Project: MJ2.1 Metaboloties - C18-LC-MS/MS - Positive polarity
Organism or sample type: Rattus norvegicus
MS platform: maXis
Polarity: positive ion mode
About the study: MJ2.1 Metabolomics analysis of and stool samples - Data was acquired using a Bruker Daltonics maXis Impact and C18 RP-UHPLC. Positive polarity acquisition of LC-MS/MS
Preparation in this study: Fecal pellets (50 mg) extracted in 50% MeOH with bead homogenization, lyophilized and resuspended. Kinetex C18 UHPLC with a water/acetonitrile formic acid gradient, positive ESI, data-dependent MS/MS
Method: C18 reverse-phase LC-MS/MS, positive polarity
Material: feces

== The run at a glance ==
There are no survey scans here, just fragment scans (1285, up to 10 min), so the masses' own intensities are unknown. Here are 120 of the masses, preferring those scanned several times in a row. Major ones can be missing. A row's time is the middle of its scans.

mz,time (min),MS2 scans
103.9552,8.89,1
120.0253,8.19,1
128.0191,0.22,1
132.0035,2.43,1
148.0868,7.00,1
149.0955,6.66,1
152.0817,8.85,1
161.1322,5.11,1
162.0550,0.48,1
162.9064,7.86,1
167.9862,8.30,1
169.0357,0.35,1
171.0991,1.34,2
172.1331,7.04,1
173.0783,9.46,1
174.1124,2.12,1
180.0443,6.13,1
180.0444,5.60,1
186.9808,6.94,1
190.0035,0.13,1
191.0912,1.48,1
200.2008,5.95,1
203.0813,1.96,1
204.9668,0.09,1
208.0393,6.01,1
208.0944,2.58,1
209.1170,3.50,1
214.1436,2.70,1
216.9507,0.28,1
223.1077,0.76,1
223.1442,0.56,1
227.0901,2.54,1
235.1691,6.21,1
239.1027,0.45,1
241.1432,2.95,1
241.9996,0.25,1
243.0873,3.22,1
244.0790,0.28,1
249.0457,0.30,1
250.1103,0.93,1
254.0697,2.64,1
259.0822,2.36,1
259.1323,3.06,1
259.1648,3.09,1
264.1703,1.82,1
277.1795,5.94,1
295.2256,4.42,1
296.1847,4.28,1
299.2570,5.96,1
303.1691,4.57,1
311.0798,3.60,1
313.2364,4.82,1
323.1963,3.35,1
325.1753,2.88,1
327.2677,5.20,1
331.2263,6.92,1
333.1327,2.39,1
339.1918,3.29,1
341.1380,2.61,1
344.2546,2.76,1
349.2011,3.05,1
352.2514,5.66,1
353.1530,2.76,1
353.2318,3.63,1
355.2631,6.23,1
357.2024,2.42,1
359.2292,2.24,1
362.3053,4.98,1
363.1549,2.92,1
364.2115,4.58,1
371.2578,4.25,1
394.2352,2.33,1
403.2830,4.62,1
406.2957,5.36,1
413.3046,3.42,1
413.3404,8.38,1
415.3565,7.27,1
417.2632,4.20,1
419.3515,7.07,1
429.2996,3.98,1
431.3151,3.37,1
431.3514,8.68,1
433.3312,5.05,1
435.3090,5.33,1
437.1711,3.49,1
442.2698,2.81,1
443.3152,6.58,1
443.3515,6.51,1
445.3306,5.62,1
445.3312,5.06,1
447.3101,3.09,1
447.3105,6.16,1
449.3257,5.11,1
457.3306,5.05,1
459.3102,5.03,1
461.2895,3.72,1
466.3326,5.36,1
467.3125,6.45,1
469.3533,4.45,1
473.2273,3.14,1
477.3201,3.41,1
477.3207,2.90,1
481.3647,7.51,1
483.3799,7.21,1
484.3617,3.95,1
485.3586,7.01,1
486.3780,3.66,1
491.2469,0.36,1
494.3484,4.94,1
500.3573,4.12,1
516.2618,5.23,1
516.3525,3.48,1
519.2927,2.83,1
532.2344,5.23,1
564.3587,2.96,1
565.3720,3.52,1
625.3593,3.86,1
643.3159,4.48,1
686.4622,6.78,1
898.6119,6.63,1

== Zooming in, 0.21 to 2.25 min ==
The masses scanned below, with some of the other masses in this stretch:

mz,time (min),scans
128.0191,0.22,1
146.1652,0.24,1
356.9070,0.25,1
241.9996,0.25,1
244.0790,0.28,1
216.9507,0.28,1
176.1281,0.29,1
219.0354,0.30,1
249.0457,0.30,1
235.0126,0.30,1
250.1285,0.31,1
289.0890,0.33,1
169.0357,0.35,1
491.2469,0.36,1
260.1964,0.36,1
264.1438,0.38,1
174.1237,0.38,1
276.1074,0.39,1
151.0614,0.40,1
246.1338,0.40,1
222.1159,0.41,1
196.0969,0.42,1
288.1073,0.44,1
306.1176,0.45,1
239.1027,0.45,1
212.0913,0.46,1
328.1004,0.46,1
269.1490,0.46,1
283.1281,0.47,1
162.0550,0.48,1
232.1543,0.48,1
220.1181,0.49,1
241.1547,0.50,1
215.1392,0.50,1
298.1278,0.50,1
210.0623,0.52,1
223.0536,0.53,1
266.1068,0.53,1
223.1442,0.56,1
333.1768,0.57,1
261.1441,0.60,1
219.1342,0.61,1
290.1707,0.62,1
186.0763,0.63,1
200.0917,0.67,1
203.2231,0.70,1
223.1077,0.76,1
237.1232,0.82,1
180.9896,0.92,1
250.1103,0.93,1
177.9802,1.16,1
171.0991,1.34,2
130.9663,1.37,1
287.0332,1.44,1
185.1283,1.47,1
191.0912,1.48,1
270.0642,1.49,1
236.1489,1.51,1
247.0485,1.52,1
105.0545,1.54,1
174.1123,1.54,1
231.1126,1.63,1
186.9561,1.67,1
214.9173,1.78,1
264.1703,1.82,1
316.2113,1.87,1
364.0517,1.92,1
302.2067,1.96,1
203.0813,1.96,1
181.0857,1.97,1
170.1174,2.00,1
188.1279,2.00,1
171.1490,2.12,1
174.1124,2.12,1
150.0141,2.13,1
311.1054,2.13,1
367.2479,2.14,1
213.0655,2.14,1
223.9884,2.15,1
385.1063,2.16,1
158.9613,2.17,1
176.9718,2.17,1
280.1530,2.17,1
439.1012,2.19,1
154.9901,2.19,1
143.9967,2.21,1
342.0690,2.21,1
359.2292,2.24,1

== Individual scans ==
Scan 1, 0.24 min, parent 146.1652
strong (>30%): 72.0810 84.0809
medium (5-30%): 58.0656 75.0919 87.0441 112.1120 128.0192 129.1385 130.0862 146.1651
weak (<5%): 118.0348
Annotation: spermidine, C7H19N3, [M+H]+, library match (level 2). SMILES NCCCCNCCCN.
Peak assignments:
- 146.1651 C7H20N3+ (precursor)
- 129.1385 C7H17N2+ (NH3 lost)
- 75.0919 C3H11N2+ (C4H9N lost)
- 72.0810 C4H10N+ (*CCCCN)
- 58.0656 C3H8N+ (C4H12N2 lost)

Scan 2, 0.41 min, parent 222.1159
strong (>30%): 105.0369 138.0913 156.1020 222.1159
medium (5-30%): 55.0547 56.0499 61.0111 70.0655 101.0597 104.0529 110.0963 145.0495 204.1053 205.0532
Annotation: Likely formula C9H19NO3S ([M+H]+, ion C9H20NO3S+).
Peak assignments:
- 222.1159 C9H20NO3S+ (precursor)
- 204.1053 C9H18NO2S+ (H2O lost)
- 156.1020 C8H14NO2+
- 138.0913 C8H12NO+
- 110.0963 C7H12N+
- 105.0369 C4H9OS+
- 104.0529 C4H10NS+
- 101.0597 C5H9O2+
- 70.0655 C4H8N+
- 61.0111 C2H5S+
- 56.0499 C3H6N+
- 55.0547 C4H7+

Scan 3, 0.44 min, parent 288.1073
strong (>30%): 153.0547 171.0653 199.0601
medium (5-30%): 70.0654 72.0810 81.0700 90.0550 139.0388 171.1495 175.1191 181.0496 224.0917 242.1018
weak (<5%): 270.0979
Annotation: Likely formula C12H17NO7 ([M+H]+, ion C12H18NO7+). Likely class: Carboxylic acids and derivatives.
Peak assignments:
- 270.0979 C12H16NO6+ (H2O lost)
- 242.1018 C11H16NO5+ (CH2O2 lost)
- 224.0917 C11H14NO4+ (CH2O2 + H2O lost)
- 199.0601 C9H11O5+ (C3H7NO2 lost)
- 181.0496 C9H9O4+
- 171.0653 C8H11O4+
- 153.0547 C8H9O3+
- 139.0388 C7H7O3+
- 90.0550 C3H8NO2+
- 81.0700 C6H9+
- 72.0810 C4H10N+
- 70.0654 C4H8N+

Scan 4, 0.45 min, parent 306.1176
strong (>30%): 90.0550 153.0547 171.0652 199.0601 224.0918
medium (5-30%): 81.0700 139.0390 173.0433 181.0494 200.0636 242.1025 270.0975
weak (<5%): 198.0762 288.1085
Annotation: The ion is C12H20NO8+.
Peak assignments:
- 270.0975 C12H16NO6+ (2 H2O lost)
- 242.1025 C11H16NO5+ (CH2O2 + H2O lost)
- 224.0918 C11H14NO4+
- 199.0601 C9H11O5+
- 181.0494 C9H9O4+
- 171.0652 C8H11O4+
- 153.0547 C8H9O3+
- 139.0390 C7H7O3+
- 90.0550 C3H8NO2+
- 81.0700 C6H9+

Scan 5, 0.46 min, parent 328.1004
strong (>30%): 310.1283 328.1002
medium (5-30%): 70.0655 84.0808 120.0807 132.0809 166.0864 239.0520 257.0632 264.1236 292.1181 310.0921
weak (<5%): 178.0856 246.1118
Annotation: Likely formula C12H19NO8 ([M+Na]+, ion C12H19NNaO8+). This ion alone may not settle the call.
Peak assignments:
- 328.1002 C12H19NNaO8+ (precursor)
- 257.0632 C9H14NaO7+ (C3H5NO lost)
- 239.0520 C9H12NaO6+ (C3H7NO2 lost)
- 178.0856 C10H12NO2+
- 166.0864 C9H12NO2+
- 132.0809 C9H10N+
- 120.0807 C8H10N+
- 84.0808 C5H10N+
- 70.0655 C4H8N+

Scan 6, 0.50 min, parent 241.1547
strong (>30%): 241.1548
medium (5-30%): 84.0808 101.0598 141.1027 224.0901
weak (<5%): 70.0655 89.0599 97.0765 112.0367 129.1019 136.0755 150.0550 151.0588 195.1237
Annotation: The ion is C12H21N2O3+.
Peak assignments:
- 241.1548 C12H21N2O3+ (precursor)
- 141.1027 C7H13N2O+
- 136.0755 C8H10NO+
- 129.1019 C6H13N2O+
- 101.0598 C5H9O2+
- 97.0765 C5H9N2+
- 84.0808 C5H10N+
- 70.0655 C4H8N+

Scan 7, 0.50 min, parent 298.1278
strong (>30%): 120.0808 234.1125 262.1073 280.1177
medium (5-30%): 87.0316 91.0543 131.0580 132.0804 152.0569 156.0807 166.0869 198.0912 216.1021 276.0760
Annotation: Likely formula C14H19NO6 ([M+H]+, ion C14H20NO6+).
Candidates for C14H19NO6 [M+H]+, with the chance of each:
- O=C(O)C(Cc1ccccc1)NCC1(O)OCC(O)C1O 0.24
- O=C(O)C(Cc1ccccc1)NCC(=O)C(O)C(O)CO 0.19
- not listed 0.57
Peak assignments:
- 280.1177 C14H18NO5+ (H2O lost)
- 262.1073 C14H16NO4+ (2 H2O lost)
- 234.1125 C13H16NO3+ (CH2O2 + H2O lost)
- 216.1021 C13H14NO2+
- 198.0912 C13H12NO+
- 166.0869 C9H12NO2+
- 156.0807 C11H10N+
- 132.0804 C9H10N+
- 120.0808 C8H10N+
- 91.0543 C7H7+

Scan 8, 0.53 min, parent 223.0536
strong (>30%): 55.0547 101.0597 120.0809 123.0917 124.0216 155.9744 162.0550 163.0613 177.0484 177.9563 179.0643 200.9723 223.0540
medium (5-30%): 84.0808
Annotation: Neutral losses: CO2 to 179.0643, CH2O2 to 177.0484. Ranked ion formulas (unconfirmed): C10H11N2O2S+, score 0.89. Top candidate: [M+H]+ of C10H10N2O2S. If C10H11N2O2S+: fragments: 179.0643 C9H11N2S+, 177.0484 C9H9N2S+, 162.0550 C9H8NO2+, 124.0216 C6H6NS+, 123.0917 C7H11N2+, 120.0809 C8H10N+, 55.0547 C4H7+.

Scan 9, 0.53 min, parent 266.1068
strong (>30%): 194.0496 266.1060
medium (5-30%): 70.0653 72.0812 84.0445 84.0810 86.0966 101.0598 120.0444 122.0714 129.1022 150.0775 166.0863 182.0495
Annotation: Fragments with one fitting formula: 150.0775 C6H8N5+, 122.0714 C6H8N3+, 101.0598 C5H9O2+, 86.0966 C5H12N+, 84.0810 C5H10N+, 84.0445 C4H6NO+, 72.0812 C4H10N+, 70.0653 C4H8N+. Possible markers: 86.0966 (leucine or isoleucine immonium), 84.0810 (lysine or pipecolate immonium), 84.0445 (glutamate or glutamine fragment).

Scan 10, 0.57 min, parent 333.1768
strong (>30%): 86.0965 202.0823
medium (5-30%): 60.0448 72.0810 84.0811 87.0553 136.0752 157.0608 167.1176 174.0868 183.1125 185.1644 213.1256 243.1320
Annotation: Likely formula C13H24N4O6 ([M+H]+, ion C13H25N4O6+).
Peak assignments:
- 202.0823 C7H12N3O4+
- 185.1644 C10H21N2O+
- 183.1125 C9H15N2O2+
- 174.0868 C6H12N3O3+
- 167.1176 C9H15N2O+
- 157.0608 C6H9N2O3+
- 136.0752 C8H10NO+
- 87.0553 C3H7N2O+
- 86.0965 C5H12N+
- 84.0811 C5H10N+
- 72.0810 C4H10N+
- 60.0448 C2H6NO+

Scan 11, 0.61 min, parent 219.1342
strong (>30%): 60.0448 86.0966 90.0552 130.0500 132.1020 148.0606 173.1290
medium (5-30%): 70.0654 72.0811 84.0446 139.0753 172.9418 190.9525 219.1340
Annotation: Likely formula C9H18N2O4 ([M+H]+, ion C9H19N2O4+). Likely class: Carboxylic acids and derivatives.
Peak assignments:
- 219.1340 C9H19N2O4+ (precursor)
- 173.1290 C8H17N2O2+ (CH2O2 lost)
- 148.0606 C5H10NO4+ (C4H9N lost)
- 139.0753 C8H11O2+
- 132.1020 C6H14NO2+ (C3H5NO2 lost)
- 130.0500 C5H8NO3+ (C4H11NO lost)
- 90.0552 C3H8NO2+
- 86.0966 C5H12N+
- 84.0446 C4H6NO+
- 72.0811 C4H10N+
- 70.0654 C4H8N+
- 60.0448 C2H6NO+

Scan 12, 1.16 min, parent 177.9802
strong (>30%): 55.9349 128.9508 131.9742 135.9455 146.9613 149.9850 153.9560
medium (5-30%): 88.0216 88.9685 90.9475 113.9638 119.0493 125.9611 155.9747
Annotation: Reads as inorganic or metal-containing ion.

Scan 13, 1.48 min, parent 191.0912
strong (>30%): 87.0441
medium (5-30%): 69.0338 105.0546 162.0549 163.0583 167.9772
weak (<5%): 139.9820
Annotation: Likely formula C8H14O5 ([M+H]+, ion C8H15O5+).
Candidates for C8H14O5 [M+H]+, with the chance of each:
- CC(O)CC(=O)OC(C)CC(=O)O 0.26
- not listed 0.74
Peak assignments:
- 105.0546 C4H9O3+ (C4H6O2 lost)
- 87.0441 C4H7O2+
- 69.0338 C4H5O+

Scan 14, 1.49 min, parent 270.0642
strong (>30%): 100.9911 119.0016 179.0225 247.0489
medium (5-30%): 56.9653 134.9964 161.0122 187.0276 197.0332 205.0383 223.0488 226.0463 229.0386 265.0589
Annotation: Reads as calcium adduct ion (CaC10H16NO5+).

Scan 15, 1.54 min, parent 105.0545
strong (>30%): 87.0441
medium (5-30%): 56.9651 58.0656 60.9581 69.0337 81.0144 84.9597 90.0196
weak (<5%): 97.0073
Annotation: Likely formula C4H8O3 ([M+H]+, ion C4H9O3+).
Candidates for C4H8O3 [M+H]+, with the chance of each:
- 4-Hydroxybutyric acid, O=C(O)CCCO 0.19
- 3-hydroxybutyric acid, CC(O)CC(=O)O 0.14
- not listed 0.67
Peak assignments:
- 87.0441 C4H7O2+ (H2O lost)
- 69.0337 C4H5O+ (2 H2O lost)

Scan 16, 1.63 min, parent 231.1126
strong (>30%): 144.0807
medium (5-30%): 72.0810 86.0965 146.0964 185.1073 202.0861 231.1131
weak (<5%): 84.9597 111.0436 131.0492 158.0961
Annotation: Likely formula C13H14N2O2 ([M+H]+, ion C13H15N2O2+).
Candidates for C13H14N2O2 [M+H]+, with the chance of each:
- CN1Cc2[nH]c3ccccc3c2CC1C(=O)O 0.15
- Cc1cccc2c3c([nH]c12)CNC(C(=O)O)C3 0.06
- Cc1ccc2[nH]c3c(c2c1)CC(C(=O)O)NC3 0.05
- not listed 0.74
Peak assignments:
- 231.1131 C13H15N2O2+ (precursor)
- 202.0861 C12H12NO2+ (CH3N lost)
- 185.1073 C12H13N2+ (CH2O2 lost)
- 158.0961 C11H12N+ (C2H3NO2 lost)
- 146.0964 C10H12N+ (C3H3NO2 lost)
- 144.0807 C10H10N+ (C3H5NO2 lost)
- 72.0810 C4H10N+

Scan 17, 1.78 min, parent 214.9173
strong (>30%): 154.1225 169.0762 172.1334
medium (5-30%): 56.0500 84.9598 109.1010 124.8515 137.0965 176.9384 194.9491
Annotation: No confident match or formula.

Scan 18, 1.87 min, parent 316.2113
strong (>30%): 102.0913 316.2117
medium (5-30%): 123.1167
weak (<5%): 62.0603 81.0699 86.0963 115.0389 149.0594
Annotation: Likely formula C16H29NO5 ([M+H]+, ion C16H30NO5+). Likely class: Fatty Acyls.
Candidates for C16H29NO5 [M+H]+, with the chance of each:
- COC(=O)CCC(=O)OCCN1C(C)(C)CC(O)CC1(C)C 0.11
- CC1(C)CC(OC(=O)CCCC(=O)O)CC(C)(C)N1CCO (in silico) 0.03
- COC(=O)CCC(=O)OC1CC(C)(C)N(CCO)C(C)(C)C1 (in silico) 0.03
- not listed 0.83
Peak assignments:
- 316.2117 C16H30NO5+ (precursor)
- 123.1167 C9H15+
- 102.0913 C5H12NO+
- 86.0963 C5H12N+
- 81.0699 C6H9+

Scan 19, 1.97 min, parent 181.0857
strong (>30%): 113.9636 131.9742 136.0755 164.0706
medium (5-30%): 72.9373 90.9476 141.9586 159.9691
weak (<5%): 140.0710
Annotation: Tentative composition C10H13O3+. Much of the strong signal is not assigned to this ion.

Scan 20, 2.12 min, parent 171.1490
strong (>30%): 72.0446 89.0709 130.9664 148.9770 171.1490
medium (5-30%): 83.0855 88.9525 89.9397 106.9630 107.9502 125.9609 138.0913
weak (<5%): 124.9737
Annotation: Tentative composition C9H19N2O+. Much of the strong signal is not assigned to this ion.

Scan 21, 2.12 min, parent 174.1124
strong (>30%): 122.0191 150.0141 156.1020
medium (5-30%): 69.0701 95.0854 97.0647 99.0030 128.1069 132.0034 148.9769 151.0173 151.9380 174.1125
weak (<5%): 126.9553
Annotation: Likely formula C8H15NO3 ([M+H]+, ion C8H16NO3+). Much of the strong signal is not assigned to this ion.

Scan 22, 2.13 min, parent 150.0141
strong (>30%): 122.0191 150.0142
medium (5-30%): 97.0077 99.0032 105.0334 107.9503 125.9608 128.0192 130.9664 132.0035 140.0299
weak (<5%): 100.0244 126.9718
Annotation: Neutral losses: H2O to 132.0035, CO to 122.0191.

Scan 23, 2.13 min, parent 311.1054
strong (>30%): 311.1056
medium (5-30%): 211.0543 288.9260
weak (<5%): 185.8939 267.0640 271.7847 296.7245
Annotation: Ranked ion formulas (unconfirmed): C22H15O2+, score 0.09.

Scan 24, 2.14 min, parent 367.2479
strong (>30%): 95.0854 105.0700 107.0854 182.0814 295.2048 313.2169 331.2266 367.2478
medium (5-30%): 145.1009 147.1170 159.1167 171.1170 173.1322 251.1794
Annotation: Tentative composition C21H35O5+.
Candidates for C21H34O5 [M+H]+, with the chance of each:
- Cortolone, CC12CCC(O)CC1CCC1C2C(=O)CC2(C)C1CCC2(O)C(O)CO 0.15
- not listed 0.85
Peak assignments:
- 367.2478 C21H35O5+ (precursor)
- 331.2266 C21H31O3+ (2 H2O lost)
- 313.2169 C21H29O2+ (3 H2O lost)
- 295.2048 C21H27O+
- 251.1794 C19H23+
- 173.1322 C13H17+
- 171.1170 C13H15+
- 159.1167 C12H15+
- 147.1170 C11H15+
- 145.1009 C11H13+
- 107.0854 C8H11+
- 105.0700 C8H9+
- 95.0854 C7H11+

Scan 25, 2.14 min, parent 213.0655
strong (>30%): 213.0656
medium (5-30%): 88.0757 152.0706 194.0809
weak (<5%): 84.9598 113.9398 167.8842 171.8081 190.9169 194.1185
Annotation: Fragments with one fitting formula: 88.0757 C4H10NO+.

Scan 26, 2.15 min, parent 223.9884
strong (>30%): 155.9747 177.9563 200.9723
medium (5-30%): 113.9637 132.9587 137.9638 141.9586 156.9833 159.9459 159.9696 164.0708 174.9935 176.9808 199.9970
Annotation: Reads as inorganic or metal-containing ion.

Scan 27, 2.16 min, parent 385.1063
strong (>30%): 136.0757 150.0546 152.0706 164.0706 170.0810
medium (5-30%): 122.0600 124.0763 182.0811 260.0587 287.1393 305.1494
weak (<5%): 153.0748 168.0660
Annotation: Ranked ion formulas (unconfirmed): C16H21N2O7S+, score 0.84. Top candidate: [M+H]+ of C16H20N2O7S. If C16H21N2O7S+: assigned product ions: 305.1494 C16H21N2O4+, 287.1393 C16H19N2O3+, 260.0587 C10H14NO5S+, 182.0811 C9H12NO3+, 170.0810 C8H12NO3+, 168.0660 C8H10NO3+, 164.0706 C9H10NO2+, 152.0706 C8H10NO2+, 150.0546 C8H8NO2+, 136.0757 C8H10NO+, 124.0763 C7H10NO+, 122.0600 C7H8NO+.

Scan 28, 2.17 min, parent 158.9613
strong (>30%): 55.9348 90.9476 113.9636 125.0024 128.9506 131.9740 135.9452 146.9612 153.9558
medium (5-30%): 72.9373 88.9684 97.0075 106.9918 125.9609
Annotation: Reads as salt cluster ion.

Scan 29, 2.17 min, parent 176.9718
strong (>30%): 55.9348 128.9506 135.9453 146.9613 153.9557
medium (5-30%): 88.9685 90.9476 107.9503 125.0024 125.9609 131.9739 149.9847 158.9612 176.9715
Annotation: Reads as inorganic or metal-containing ion.

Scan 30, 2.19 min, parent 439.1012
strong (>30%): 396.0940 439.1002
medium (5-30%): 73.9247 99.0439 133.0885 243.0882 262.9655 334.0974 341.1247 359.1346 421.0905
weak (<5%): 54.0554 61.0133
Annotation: Likely formula C17H19N4O8P ([M+H]+, ion C17H20N4O8P+).
Candidates for C17H19N4O8P [M+H]+, with the chance of each:
- Cc1cc2nc3c(O)nc(=O)nc-3n(CC(O)C(O)C3COP(=O)(O)O3)c2cc1C 0.14
- not listed 0.86
Peak assignments:
- 439.1002 C17H20N4O8P+ (precursor)
- 421.0905 C17H18N4O7P+ (H2O lost)
- 396.0940 C16H19N3O7P+ (HNCO lost)
- 359.1346 C17H19N4O5+ (HPO3 lost)
- 341.1247 C17H17N4O4+ (H3PO4 lost)
- 99.0439 C5H7O2+

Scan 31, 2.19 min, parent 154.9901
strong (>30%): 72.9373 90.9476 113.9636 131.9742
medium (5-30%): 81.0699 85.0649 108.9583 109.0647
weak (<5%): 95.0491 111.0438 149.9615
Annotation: Reads as inorganic or metal-containing ion.

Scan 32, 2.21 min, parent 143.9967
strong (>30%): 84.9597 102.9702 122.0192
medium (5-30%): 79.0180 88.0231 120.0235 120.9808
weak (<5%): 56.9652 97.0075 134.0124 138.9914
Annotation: Reads as inorganic or metal-containing ion.

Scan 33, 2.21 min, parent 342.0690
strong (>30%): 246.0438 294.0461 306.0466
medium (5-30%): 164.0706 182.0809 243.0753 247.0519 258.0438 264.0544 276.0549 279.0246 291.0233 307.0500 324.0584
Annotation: Neutral losses: H2O to 324.0584.

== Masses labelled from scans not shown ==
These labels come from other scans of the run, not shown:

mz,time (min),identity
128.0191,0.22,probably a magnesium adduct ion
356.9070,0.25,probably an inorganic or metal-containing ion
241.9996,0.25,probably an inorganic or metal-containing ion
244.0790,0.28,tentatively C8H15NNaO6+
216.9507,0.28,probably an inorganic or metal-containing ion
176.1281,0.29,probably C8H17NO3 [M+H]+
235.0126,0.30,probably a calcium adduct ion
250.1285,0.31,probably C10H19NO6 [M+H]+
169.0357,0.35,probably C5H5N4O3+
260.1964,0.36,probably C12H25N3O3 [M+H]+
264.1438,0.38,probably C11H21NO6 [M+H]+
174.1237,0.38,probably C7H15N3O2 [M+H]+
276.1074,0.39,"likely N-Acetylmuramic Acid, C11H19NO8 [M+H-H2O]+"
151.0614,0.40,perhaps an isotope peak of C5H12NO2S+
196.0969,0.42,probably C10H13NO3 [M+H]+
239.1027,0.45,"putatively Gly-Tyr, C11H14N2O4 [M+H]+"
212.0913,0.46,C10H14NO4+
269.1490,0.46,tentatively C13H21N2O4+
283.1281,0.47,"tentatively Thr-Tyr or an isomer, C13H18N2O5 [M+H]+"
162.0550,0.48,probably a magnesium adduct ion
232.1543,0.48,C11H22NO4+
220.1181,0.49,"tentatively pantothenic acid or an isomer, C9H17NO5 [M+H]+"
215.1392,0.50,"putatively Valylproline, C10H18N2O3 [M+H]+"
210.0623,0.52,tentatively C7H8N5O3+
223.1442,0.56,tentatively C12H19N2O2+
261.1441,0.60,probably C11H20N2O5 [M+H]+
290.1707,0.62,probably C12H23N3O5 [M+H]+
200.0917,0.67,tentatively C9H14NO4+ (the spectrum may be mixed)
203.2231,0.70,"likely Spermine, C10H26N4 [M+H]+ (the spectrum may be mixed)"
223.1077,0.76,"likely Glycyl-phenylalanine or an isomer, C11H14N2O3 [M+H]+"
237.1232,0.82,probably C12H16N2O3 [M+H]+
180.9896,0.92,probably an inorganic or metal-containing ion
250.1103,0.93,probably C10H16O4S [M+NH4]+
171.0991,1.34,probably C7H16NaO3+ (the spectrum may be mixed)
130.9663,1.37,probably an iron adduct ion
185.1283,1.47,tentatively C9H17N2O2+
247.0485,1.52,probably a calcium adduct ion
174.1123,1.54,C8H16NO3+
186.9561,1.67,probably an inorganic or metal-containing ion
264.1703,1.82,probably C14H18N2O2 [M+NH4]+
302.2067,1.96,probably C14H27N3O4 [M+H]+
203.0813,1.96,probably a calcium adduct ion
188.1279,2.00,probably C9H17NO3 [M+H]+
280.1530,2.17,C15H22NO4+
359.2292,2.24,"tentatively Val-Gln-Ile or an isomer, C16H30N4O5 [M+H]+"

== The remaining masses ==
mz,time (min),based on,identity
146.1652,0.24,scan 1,"putatively spermidine, C7H19N3 [M+H]+"
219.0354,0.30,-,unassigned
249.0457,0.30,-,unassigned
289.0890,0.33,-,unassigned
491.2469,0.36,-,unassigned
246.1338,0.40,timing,probably [M+H-H2O]+ of the molecule that gives 264.1438 (C11H21NO6)
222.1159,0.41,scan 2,probably C9H19NO3S [M+H]+
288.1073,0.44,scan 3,probably C12H17NO7 [M+H]+
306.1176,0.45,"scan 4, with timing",probably [M+H]+ of the molecule that gives 328.1004 (C12H19NO8)
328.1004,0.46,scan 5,probably C12H19NO8 [M+Na]+
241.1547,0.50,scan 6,C12H21N2O3+
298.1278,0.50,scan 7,probably C14H19NO6 [M+H]+
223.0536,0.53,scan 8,unassigned
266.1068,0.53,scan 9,unassigned
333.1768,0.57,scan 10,probably C13H24N4O6 [M+H]+
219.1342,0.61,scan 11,probably C9H18N2O4 [M+H]+
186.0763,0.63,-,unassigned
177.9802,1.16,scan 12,probably an inorganic or metal-containing ion
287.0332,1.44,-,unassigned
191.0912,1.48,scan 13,probably C8H14O5 [M+H]+
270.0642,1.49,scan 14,probably a calcium adduct ion
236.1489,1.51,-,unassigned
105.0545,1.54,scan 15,probably C4H8O3 [M+H]+
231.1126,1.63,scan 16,probably C13H14N2O2 [M+H]+
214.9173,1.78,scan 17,unassigned
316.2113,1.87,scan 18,probably C16H29NO5 [M+H]+
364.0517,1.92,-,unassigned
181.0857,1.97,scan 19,tentatively C10H13O3+ (the spectrum may be mixed)
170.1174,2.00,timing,probably [M+H-H2O]+ of the molecule that gives 188.1279 (C9H17NO3)
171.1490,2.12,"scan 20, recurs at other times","tentatively C9H19N2O+ (the spectrum may be mixed) (perhaps background, or a peak's tail)"
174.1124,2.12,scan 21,probably C8H15NO3 [M+H]+ (the spectrum may be mixed)
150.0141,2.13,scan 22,unassigned
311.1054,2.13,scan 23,unassigned
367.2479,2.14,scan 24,tentatively C21H35O5+
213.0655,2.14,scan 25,unassigned
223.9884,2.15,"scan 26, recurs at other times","probably an inorganic or metal-containing ion (perhaps background, or a peak's tail)"
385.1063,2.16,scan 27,unassigned
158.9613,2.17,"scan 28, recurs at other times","probably a salt cluster ion (perhaps background, or a peak's tail)"
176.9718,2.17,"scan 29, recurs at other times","probably an inorganic or metal-containing ion (perhaps background, or a peak's tail)"
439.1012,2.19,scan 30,probably C17H19N4O8P [M+H]+
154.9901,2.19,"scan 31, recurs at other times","probably an inorganic or metal-containing ion (perhaps background, or a peak's tail)"
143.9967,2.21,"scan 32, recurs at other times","probably an inorganic or metal-containing ion (perhaps background, or a peak's tail)"
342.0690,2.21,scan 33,unassigned

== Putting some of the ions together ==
- At 0.38 min, 2 masses probably come from one molecule, C11H21NO6: 264.1438 [M+H]+ and 246.1338 [M+H-H2O]+.
- At 0.46 min, 2 masses probably come from one molecule, C12H19NO8: 328.1004 [M+Na]+ and 306.1176 [M+H]+.
- At 2.00 min, 2 masses probably come from one molecule, C9H17NO3: 188.1279 [M+H]+ and 170.1174 [M+H-H2O]+.